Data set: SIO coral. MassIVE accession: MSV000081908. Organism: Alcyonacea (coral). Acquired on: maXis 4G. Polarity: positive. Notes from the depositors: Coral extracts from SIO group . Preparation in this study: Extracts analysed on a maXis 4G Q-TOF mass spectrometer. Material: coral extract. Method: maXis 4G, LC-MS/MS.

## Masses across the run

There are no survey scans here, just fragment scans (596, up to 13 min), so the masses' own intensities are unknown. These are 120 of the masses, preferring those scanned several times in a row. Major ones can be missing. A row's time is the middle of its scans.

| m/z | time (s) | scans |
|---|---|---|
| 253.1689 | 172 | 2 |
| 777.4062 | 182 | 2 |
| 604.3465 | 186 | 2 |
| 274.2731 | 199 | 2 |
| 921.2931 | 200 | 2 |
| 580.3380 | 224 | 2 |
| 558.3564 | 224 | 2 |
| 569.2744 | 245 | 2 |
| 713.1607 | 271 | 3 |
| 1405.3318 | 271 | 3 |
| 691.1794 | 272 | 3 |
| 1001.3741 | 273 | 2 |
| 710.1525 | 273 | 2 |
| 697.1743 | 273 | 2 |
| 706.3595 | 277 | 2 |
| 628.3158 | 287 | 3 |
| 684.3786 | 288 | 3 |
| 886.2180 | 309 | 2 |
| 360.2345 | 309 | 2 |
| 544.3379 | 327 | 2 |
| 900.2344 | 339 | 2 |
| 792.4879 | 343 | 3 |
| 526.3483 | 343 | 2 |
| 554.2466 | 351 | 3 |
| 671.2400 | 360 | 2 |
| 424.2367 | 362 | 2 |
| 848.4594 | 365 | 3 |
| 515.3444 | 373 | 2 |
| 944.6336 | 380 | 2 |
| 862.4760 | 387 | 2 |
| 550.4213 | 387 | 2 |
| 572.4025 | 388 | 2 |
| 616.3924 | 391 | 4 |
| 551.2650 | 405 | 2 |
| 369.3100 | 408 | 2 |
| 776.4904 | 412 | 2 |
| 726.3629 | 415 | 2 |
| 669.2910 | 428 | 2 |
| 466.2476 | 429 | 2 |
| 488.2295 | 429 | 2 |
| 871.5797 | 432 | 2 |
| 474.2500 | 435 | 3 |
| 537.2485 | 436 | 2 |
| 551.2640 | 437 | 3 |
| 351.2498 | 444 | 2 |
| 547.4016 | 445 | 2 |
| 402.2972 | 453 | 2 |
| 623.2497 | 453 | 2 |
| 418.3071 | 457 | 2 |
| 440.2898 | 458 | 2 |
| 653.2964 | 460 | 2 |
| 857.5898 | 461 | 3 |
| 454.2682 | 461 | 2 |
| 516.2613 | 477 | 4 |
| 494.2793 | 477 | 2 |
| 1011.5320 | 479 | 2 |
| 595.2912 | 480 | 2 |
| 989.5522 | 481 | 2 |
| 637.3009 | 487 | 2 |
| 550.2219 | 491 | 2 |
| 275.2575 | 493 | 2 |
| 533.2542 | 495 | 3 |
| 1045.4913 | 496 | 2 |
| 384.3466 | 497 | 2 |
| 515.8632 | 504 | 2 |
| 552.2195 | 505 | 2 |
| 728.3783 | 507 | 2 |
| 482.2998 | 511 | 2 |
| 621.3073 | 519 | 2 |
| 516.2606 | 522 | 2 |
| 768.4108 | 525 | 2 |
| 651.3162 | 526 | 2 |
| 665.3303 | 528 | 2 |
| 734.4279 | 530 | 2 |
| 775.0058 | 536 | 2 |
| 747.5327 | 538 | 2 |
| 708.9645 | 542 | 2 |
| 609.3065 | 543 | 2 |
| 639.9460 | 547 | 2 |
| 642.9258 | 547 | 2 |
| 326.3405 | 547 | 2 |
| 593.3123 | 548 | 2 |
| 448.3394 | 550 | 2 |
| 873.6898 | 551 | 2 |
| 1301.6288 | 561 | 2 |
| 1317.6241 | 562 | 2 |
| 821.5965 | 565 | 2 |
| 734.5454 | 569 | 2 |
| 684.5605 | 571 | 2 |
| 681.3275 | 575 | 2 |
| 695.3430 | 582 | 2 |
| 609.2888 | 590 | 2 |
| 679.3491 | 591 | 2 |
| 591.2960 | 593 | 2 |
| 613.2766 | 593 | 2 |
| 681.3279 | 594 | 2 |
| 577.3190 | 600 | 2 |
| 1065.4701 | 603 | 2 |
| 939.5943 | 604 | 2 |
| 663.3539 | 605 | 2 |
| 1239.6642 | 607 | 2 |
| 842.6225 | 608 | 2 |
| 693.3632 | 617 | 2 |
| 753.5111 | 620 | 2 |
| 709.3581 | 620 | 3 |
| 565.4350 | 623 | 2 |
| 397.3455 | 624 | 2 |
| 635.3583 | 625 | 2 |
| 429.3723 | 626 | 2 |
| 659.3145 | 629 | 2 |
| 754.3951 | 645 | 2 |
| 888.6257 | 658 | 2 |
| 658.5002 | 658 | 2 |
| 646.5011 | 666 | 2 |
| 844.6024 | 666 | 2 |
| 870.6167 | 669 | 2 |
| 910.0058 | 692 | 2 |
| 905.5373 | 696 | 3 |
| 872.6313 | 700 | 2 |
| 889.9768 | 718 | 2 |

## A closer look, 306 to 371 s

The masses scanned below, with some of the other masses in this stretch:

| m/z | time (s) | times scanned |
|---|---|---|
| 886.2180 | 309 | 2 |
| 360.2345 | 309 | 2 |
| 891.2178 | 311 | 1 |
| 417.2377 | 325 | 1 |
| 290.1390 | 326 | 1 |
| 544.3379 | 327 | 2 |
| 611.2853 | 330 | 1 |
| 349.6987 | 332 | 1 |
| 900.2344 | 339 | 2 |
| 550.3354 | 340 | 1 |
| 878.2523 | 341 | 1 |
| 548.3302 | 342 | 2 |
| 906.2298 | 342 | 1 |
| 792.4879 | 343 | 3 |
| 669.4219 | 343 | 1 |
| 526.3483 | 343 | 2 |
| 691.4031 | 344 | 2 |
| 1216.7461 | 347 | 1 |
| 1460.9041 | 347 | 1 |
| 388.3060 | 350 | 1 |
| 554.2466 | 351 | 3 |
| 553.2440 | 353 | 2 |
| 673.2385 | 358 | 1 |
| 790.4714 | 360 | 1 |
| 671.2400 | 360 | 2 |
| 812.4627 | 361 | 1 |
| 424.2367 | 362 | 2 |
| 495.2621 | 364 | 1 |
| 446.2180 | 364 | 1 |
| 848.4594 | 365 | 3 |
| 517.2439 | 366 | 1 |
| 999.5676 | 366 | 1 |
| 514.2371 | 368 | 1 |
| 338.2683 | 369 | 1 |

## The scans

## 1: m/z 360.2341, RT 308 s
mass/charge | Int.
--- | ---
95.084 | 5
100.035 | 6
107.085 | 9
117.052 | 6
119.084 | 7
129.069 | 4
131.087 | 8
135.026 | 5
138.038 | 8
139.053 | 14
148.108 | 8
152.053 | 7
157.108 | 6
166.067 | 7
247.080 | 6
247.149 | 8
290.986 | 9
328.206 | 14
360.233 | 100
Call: Assigned product ions: 139.053 C11H7+, 119.084 C9H11+, 107.085 C8H11+, 95.084 C7H11+. Ion formula probably C22H34NOS+.

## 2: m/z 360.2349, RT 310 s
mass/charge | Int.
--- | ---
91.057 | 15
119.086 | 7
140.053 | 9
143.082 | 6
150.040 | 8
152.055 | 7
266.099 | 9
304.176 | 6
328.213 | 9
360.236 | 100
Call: Ion formula probably C22H34NOS+.

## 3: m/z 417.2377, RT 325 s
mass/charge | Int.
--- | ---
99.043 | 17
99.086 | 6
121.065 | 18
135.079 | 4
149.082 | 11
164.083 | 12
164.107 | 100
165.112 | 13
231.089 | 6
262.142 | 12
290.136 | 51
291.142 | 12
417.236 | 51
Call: Peaks explained: 290.136 C16H20NO4+, 164.107 C10H14NO+. Ion formula probably C23H33N2O5+.

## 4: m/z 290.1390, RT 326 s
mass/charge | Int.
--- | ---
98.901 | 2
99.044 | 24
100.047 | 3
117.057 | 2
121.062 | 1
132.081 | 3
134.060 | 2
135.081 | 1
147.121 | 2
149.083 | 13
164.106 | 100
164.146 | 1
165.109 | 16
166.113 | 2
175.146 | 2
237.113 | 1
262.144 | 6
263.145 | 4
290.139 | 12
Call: Ion formula probably C16H20NO4+.

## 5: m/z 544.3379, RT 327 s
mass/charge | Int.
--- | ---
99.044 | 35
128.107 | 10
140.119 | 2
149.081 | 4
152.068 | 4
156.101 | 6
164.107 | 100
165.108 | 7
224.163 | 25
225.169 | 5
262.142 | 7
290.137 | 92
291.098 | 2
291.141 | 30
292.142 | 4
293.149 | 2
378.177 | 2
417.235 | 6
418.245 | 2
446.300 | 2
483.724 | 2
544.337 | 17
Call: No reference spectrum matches. Candidate ion formulas, none certain: C30H46N3O6+ 0.20; C26H52NNaO7P+ 0.19. Small ions: 164.107 C10H14NO+, 128.107 C7H14NO+, 99.044 C5H7O2+.

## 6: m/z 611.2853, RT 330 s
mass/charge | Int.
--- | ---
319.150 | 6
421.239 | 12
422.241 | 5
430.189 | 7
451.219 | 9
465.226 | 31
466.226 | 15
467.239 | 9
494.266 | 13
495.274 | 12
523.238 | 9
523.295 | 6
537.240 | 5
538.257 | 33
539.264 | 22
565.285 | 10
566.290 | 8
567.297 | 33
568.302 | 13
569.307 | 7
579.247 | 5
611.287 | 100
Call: Assigned product ions: 567.297 C34H39N4O4+, 539.264 C32H35N4O4+, 538.257 C34H36NO5+. Ion C35H39N4O6+, likely [M+H]+ of C35H38N4O6; structure open. Likely class: Tetrapyrroles and derivatives.

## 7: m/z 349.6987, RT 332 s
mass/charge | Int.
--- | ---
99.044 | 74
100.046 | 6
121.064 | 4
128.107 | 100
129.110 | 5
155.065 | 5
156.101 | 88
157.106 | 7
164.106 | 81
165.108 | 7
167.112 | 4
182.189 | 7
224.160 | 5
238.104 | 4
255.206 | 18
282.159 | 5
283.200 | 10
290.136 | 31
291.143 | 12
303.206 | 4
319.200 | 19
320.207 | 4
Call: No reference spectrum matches. Formula: undetermined. Small ions: 128.107 C7H14NO+, 99.044 C5H7O2+.

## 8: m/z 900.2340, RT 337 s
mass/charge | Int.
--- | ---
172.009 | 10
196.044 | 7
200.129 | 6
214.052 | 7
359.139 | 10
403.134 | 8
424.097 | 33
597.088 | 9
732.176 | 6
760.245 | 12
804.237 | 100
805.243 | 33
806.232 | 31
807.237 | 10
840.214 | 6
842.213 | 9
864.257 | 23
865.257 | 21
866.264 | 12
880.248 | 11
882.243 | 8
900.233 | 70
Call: Ion formula probably C38H53Cl2N3NaO12S2+. Another ion of the same compound would help confirm this.

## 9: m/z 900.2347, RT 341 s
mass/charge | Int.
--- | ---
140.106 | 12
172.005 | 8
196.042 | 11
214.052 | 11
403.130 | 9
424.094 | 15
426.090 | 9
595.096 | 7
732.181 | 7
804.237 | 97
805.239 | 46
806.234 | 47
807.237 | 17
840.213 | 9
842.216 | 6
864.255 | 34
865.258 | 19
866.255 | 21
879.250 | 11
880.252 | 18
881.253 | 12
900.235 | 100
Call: Ion formula probably C38H53Cl2N3NaO12S2+. Another ion of the same compound would help confirm this.

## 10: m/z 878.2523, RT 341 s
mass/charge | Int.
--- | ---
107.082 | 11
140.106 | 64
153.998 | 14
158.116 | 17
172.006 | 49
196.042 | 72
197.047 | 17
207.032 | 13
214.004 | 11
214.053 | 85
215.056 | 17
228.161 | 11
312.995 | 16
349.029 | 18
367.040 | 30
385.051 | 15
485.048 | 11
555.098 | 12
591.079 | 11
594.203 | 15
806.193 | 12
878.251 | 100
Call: Ion formula probably C38H54Cl2N3O12S2+.
Ranked candidates:
Lyngbyabellin D, CCCC(=O)NC(C(C)C)C(CC(=O)OCC(O)c1nc(C(=O)OC(CCCC(C)(Cl)Cl)C(C)C(=O)OC(c2nc(C(=O)OC)cs2)C(C)(O)CC)cs1)OC(C)=O as [M+H-H2O]+, p=10%
CCCC(=O)NC(C(C)C)C(CC(=O)OCC(O)c1nc(C(=O)OC(CCCC(C)(Cl)Cl)C(C)C(=O)OC(=C(C)CC)c2nc(C(=O)OC)cs2)cs1)OC(C)=O as [M+H]+ (in silico), p=3%
none of these, p=87%

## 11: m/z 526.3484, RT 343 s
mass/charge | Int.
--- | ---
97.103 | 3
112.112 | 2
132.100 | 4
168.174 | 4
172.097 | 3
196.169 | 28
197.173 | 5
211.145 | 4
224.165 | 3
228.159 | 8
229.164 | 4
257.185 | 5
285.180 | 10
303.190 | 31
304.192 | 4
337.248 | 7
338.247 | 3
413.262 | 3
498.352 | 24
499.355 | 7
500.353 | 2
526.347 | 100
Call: Assigned product ions: 303.190 C14H27N2O5+, 196.169 C12H22NO+. Ion formula probably C27H48N3O7+.

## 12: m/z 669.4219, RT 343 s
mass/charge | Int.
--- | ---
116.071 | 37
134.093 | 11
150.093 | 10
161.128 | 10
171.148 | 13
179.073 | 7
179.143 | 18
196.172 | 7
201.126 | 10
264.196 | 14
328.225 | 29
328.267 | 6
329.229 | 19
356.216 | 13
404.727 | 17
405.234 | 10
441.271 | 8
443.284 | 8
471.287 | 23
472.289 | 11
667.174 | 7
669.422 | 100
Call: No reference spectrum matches. Formula: undetermined. Small ions: 116.071 C5H10NO2+.

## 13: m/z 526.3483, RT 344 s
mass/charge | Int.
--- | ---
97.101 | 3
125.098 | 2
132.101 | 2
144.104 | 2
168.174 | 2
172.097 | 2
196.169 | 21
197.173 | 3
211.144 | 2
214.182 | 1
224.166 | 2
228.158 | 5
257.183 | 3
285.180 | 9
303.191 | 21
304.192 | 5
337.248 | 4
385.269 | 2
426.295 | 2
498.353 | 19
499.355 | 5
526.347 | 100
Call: Ion formula probably C27H48N3O7+.

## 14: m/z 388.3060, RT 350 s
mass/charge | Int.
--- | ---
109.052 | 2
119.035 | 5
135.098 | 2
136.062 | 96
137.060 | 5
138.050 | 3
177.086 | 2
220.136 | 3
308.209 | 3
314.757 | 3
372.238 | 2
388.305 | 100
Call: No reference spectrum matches. Formula: undetermined.

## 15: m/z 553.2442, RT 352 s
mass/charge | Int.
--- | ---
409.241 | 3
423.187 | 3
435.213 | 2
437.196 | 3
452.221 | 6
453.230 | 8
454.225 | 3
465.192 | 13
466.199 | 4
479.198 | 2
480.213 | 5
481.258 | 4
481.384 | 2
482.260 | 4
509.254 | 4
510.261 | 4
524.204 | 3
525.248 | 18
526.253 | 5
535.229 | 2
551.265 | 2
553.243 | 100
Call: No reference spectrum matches. Formula: undetermined. Losses from the precursor: CO to 525.248, CO2 to 509.254.

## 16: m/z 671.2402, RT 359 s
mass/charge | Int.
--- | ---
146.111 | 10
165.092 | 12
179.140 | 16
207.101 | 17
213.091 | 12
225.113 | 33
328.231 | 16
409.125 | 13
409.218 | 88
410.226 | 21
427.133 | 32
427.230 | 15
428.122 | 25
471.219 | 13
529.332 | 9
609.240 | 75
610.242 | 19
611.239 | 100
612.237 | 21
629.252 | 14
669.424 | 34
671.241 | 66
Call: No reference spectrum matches. Formula: undetermined.

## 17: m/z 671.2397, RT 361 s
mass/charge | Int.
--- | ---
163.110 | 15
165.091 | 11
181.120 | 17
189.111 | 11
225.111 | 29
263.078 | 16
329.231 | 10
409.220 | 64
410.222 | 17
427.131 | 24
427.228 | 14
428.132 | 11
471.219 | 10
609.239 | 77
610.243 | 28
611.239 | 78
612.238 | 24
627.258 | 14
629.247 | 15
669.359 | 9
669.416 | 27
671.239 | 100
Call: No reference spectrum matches. Formula: undetermined. Small ions: 165.091 C10H13O2+.

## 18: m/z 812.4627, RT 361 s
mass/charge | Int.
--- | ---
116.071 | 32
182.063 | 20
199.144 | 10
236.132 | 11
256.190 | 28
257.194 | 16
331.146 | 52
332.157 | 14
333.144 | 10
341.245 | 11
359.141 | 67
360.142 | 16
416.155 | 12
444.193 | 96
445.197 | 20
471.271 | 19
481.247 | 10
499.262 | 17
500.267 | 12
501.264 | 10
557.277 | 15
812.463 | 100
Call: Ion formula probably C43H66N5O8S+.

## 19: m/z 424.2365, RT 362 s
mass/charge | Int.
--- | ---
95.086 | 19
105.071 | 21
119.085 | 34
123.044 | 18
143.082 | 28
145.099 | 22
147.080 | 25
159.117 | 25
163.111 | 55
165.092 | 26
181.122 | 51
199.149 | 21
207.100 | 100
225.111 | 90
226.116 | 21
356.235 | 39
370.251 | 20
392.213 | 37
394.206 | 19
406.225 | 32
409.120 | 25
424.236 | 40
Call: The ion is C21H40Cl2NO3+. This scan alone may not settle the call.

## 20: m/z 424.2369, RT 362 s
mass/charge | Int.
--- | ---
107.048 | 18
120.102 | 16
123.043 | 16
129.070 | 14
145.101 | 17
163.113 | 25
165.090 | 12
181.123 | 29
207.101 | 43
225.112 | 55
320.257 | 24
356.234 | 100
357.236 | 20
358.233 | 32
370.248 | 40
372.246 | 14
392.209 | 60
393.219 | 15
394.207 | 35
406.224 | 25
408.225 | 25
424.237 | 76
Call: Assigned ions: 406.224 C21H38Cl2NO2+, 392.209 C20H36Cl2NO2+, 370.248 C21H37ClNO2+, 356.234 C20H35ClNO2+. [M+H]+ of C21H39Cl2NO3; probably Columbamide C, COCC(CO)N(C)C(=O)CCC=CCCCCC(Cl)CCCCCCCl or a near isomer.

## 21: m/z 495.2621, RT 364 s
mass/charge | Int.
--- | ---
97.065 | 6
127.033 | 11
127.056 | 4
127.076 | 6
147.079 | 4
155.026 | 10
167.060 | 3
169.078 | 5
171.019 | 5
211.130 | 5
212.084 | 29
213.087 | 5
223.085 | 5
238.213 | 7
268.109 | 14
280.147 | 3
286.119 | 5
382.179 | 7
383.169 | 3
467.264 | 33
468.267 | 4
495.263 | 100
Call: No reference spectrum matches. Formula: undetermined. Small ions: 97.065 C6H9O+.

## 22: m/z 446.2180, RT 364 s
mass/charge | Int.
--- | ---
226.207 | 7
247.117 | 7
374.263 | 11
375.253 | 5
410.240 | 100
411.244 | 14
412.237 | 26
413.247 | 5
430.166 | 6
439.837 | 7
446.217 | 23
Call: Elutes with scan 20, and together they fit one molecule, C21H39Cl2NO3, as [M+H]+ there and [M+Na]+ here. [M+Na]+ of C21H39Cl2NO3; probably Columbamide C, COCC(CO)N(C)C(=O)CCC=CCCCCC(Cl)CCCCCCCl or a near isomer. Another ion of the same compound would help confirm this.

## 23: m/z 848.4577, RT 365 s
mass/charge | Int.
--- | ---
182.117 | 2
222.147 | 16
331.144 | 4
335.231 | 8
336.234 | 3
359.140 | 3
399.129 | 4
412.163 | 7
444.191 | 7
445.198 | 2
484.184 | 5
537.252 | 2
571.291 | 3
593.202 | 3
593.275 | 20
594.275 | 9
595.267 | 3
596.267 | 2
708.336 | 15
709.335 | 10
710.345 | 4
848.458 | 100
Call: Ion C44H67N5NaO8S+, likely [M+Na]+ of C44H67N5O8S; structure open. Another ion of the same compound would help confirm this.

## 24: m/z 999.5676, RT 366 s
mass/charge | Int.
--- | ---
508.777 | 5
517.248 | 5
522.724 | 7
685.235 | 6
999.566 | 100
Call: Ion formula probably C52H80N8NaO8S+. Another ion of the same compound would help confirm this.

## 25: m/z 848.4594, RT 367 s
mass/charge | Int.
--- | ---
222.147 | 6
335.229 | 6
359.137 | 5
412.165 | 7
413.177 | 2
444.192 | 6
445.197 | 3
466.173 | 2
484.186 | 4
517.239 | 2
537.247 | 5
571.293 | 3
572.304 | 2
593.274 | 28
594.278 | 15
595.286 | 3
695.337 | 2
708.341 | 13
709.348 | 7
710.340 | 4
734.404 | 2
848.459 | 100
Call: Ion C44H67N5NaO8S+, likely [M+Na]+ of C44H67N5O8S; structure open. Another ion of the same compound would help confirm this.

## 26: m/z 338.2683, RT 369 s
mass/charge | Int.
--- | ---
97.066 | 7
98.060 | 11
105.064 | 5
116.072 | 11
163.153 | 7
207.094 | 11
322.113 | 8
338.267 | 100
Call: The ion is C20H36NO3+.

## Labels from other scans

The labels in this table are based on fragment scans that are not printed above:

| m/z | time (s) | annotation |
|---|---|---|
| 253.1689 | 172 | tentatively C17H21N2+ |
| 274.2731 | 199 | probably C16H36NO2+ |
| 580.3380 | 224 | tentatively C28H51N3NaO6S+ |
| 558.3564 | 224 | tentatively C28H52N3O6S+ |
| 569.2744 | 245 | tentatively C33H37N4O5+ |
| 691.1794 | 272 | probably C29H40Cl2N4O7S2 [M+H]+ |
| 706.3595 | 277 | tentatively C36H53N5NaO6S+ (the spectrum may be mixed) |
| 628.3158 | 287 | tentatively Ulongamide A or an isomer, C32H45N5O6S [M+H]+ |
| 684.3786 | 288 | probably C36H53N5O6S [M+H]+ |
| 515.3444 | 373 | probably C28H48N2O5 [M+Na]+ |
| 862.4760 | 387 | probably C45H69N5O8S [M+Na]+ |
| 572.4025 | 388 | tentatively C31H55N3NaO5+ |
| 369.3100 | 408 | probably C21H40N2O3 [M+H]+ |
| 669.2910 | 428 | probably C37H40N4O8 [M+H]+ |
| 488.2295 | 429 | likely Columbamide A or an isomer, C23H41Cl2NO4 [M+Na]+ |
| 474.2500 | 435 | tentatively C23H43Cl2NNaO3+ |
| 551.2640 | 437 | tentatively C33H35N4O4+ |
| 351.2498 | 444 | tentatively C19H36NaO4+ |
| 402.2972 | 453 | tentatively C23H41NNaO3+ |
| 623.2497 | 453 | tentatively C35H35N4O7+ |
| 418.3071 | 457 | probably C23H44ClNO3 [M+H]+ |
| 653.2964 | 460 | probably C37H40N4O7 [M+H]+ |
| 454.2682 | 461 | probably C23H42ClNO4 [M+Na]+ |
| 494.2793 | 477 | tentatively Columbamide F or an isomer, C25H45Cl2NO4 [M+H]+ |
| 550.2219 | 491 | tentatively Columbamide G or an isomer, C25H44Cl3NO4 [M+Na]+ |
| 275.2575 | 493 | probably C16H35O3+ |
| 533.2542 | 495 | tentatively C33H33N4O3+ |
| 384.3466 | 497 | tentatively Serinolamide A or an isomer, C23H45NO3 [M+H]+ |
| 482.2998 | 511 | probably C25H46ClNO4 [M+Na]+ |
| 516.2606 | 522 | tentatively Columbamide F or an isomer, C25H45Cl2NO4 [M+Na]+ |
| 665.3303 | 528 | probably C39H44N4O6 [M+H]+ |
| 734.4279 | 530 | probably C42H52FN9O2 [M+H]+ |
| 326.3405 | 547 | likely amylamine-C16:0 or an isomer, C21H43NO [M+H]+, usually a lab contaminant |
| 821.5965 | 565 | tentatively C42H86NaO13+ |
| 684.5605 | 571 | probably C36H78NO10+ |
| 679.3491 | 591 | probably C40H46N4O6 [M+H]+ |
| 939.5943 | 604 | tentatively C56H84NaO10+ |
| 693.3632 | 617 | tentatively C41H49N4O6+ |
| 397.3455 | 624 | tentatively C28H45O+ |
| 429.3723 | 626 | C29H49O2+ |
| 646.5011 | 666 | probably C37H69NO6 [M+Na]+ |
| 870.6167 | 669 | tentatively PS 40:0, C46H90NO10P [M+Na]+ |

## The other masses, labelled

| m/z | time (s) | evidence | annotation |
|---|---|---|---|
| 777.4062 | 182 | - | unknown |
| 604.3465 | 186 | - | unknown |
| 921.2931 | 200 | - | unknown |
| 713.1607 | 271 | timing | probably [M+Na]+ of the molecule that gives 691.1794 (C29H40Cl2N4O7S2) |
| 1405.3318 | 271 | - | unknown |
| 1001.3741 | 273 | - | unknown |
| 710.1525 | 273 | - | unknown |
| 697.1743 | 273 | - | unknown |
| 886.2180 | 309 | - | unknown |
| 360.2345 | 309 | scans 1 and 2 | tentatively C22H34NOS+ |
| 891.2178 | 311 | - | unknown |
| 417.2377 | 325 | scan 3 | tentatively C23H33N2O5+ |
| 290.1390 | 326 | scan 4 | tentatively C16H20NO4+ |
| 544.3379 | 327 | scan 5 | unknown |
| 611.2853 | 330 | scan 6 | probably C35H38N4O6 [M+H]+ |
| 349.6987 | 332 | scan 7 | unknown |
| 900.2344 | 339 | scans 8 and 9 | tentatively C38H53Cl2N3NaO12S2+ |
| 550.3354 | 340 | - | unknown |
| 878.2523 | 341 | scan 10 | tentatively C38H54Cl2N3O12S2+ |
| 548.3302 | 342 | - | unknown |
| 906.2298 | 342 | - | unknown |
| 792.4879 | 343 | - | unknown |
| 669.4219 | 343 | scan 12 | unknown |
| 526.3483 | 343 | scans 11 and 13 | tentatively C27H48N3O7+ |
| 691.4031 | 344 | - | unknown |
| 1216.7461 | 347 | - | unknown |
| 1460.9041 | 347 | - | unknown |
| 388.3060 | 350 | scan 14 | unknown |
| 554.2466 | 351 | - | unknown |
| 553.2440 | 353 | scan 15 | unknown |
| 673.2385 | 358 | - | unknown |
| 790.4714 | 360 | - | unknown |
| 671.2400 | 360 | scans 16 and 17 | unknown |
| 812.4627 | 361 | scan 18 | tentatively C43H66N5O8S+ |
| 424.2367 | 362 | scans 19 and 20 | likely Columbamide C or an isomer, C21H39Cl2NO3 [M+H]+ |
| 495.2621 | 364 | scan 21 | unknown |
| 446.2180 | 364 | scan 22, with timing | probably [M+Na]+ of the molecule that gives 424.2367 (likely Columbamide C or an isomer) |
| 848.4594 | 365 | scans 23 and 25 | probably C44H67N5O8S [M+Na]+ |
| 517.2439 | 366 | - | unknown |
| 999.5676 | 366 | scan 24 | tentatively C52H80N8NaO8S+ |
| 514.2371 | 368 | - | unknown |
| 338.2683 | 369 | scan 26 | probably C20H36NO3+ |
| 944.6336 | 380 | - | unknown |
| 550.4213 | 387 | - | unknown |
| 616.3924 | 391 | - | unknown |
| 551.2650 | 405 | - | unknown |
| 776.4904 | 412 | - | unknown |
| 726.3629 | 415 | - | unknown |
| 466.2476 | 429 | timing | probably [M+H]+ of the molecule that gives 488.2295 (likely Columbamide A or an isomer) |
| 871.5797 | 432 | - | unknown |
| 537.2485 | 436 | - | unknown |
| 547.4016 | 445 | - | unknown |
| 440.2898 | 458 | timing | probably [M+Na]+ of the molecule that gives 418.3071 (C23H44ClNO3) |
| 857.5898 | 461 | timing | probably [2M+Na]+ of the molecule that gives 418.3071 (C23H44ClNO3) |
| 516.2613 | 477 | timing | probably [M+Na]+ of the molecule that gives 494.2793 (tentatively Columbamide F or an isomer) |
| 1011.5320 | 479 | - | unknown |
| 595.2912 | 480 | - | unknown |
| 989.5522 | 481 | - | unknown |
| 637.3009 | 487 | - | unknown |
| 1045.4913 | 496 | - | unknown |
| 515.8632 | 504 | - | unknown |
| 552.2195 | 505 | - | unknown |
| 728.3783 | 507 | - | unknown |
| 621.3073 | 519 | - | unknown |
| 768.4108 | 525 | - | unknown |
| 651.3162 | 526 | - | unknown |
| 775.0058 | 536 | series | probably a PEG-type polymer or detergent, one of a series with steps of C2H4O |
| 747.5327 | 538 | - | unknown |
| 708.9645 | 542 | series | probably a PEG-type polymer or detergent, one of a series with steps of C2H4O |
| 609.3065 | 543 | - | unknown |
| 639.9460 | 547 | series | probably a PEG-type polymer or detergent, one of a series with steps of C2H4O |
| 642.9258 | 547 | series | probably a PEG-type polymer or detergent, one of a series with steps of C2H4O |
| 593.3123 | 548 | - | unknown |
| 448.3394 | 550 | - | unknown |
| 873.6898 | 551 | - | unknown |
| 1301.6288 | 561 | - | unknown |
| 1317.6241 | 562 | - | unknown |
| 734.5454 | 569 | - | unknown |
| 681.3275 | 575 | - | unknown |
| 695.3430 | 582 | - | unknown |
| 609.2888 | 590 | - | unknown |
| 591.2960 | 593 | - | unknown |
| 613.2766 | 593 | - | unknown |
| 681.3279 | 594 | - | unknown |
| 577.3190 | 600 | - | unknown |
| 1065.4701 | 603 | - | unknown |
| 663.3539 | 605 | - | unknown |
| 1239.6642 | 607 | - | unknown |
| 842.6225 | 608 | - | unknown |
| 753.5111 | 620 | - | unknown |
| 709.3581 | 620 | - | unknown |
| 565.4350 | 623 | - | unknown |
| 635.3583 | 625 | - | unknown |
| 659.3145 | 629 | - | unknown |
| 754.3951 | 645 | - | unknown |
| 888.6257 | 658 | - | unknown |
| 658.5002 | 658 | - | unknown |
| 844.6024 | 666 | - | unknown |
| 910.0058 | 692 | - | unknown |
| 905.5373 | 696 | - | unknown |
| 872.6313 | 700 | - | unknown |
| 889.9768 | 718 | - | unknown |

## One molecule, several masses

- At 272 s, 2 masses probably come from one molecule, C29H40Cl2N4O7S2: 691.1794 [M+H]+ and 713.1607 [M+Na]+.
- At 362 s, 2 masses probably come from one molecule, likely Columbamide C or an isomer (C21H39Cl2NO3): 424.2367 [M+H]+ and 446.2180 [M+Na]+.
- At 429 s, 2 masses probably come from one molecule, likely Columbamide A or an isomer (C23H41Cl2NO4): 488.2295 [M+Na]+ and 466.2476 [M+H]+.
- At 457 s, 3 masses probably come from one molecule, C23H44ClNO3: 418.3071 [M+H]+, 440.2898 [M+Na]+ and 857.5898 [2M+Na]+.
- At 477 s, 2 masses probably come from one molecule, tentatively Columbamide F or an isomer (C25H45Cl2NO4): 494.2793 [M+H]+ and 516.2613 [M+Na]+.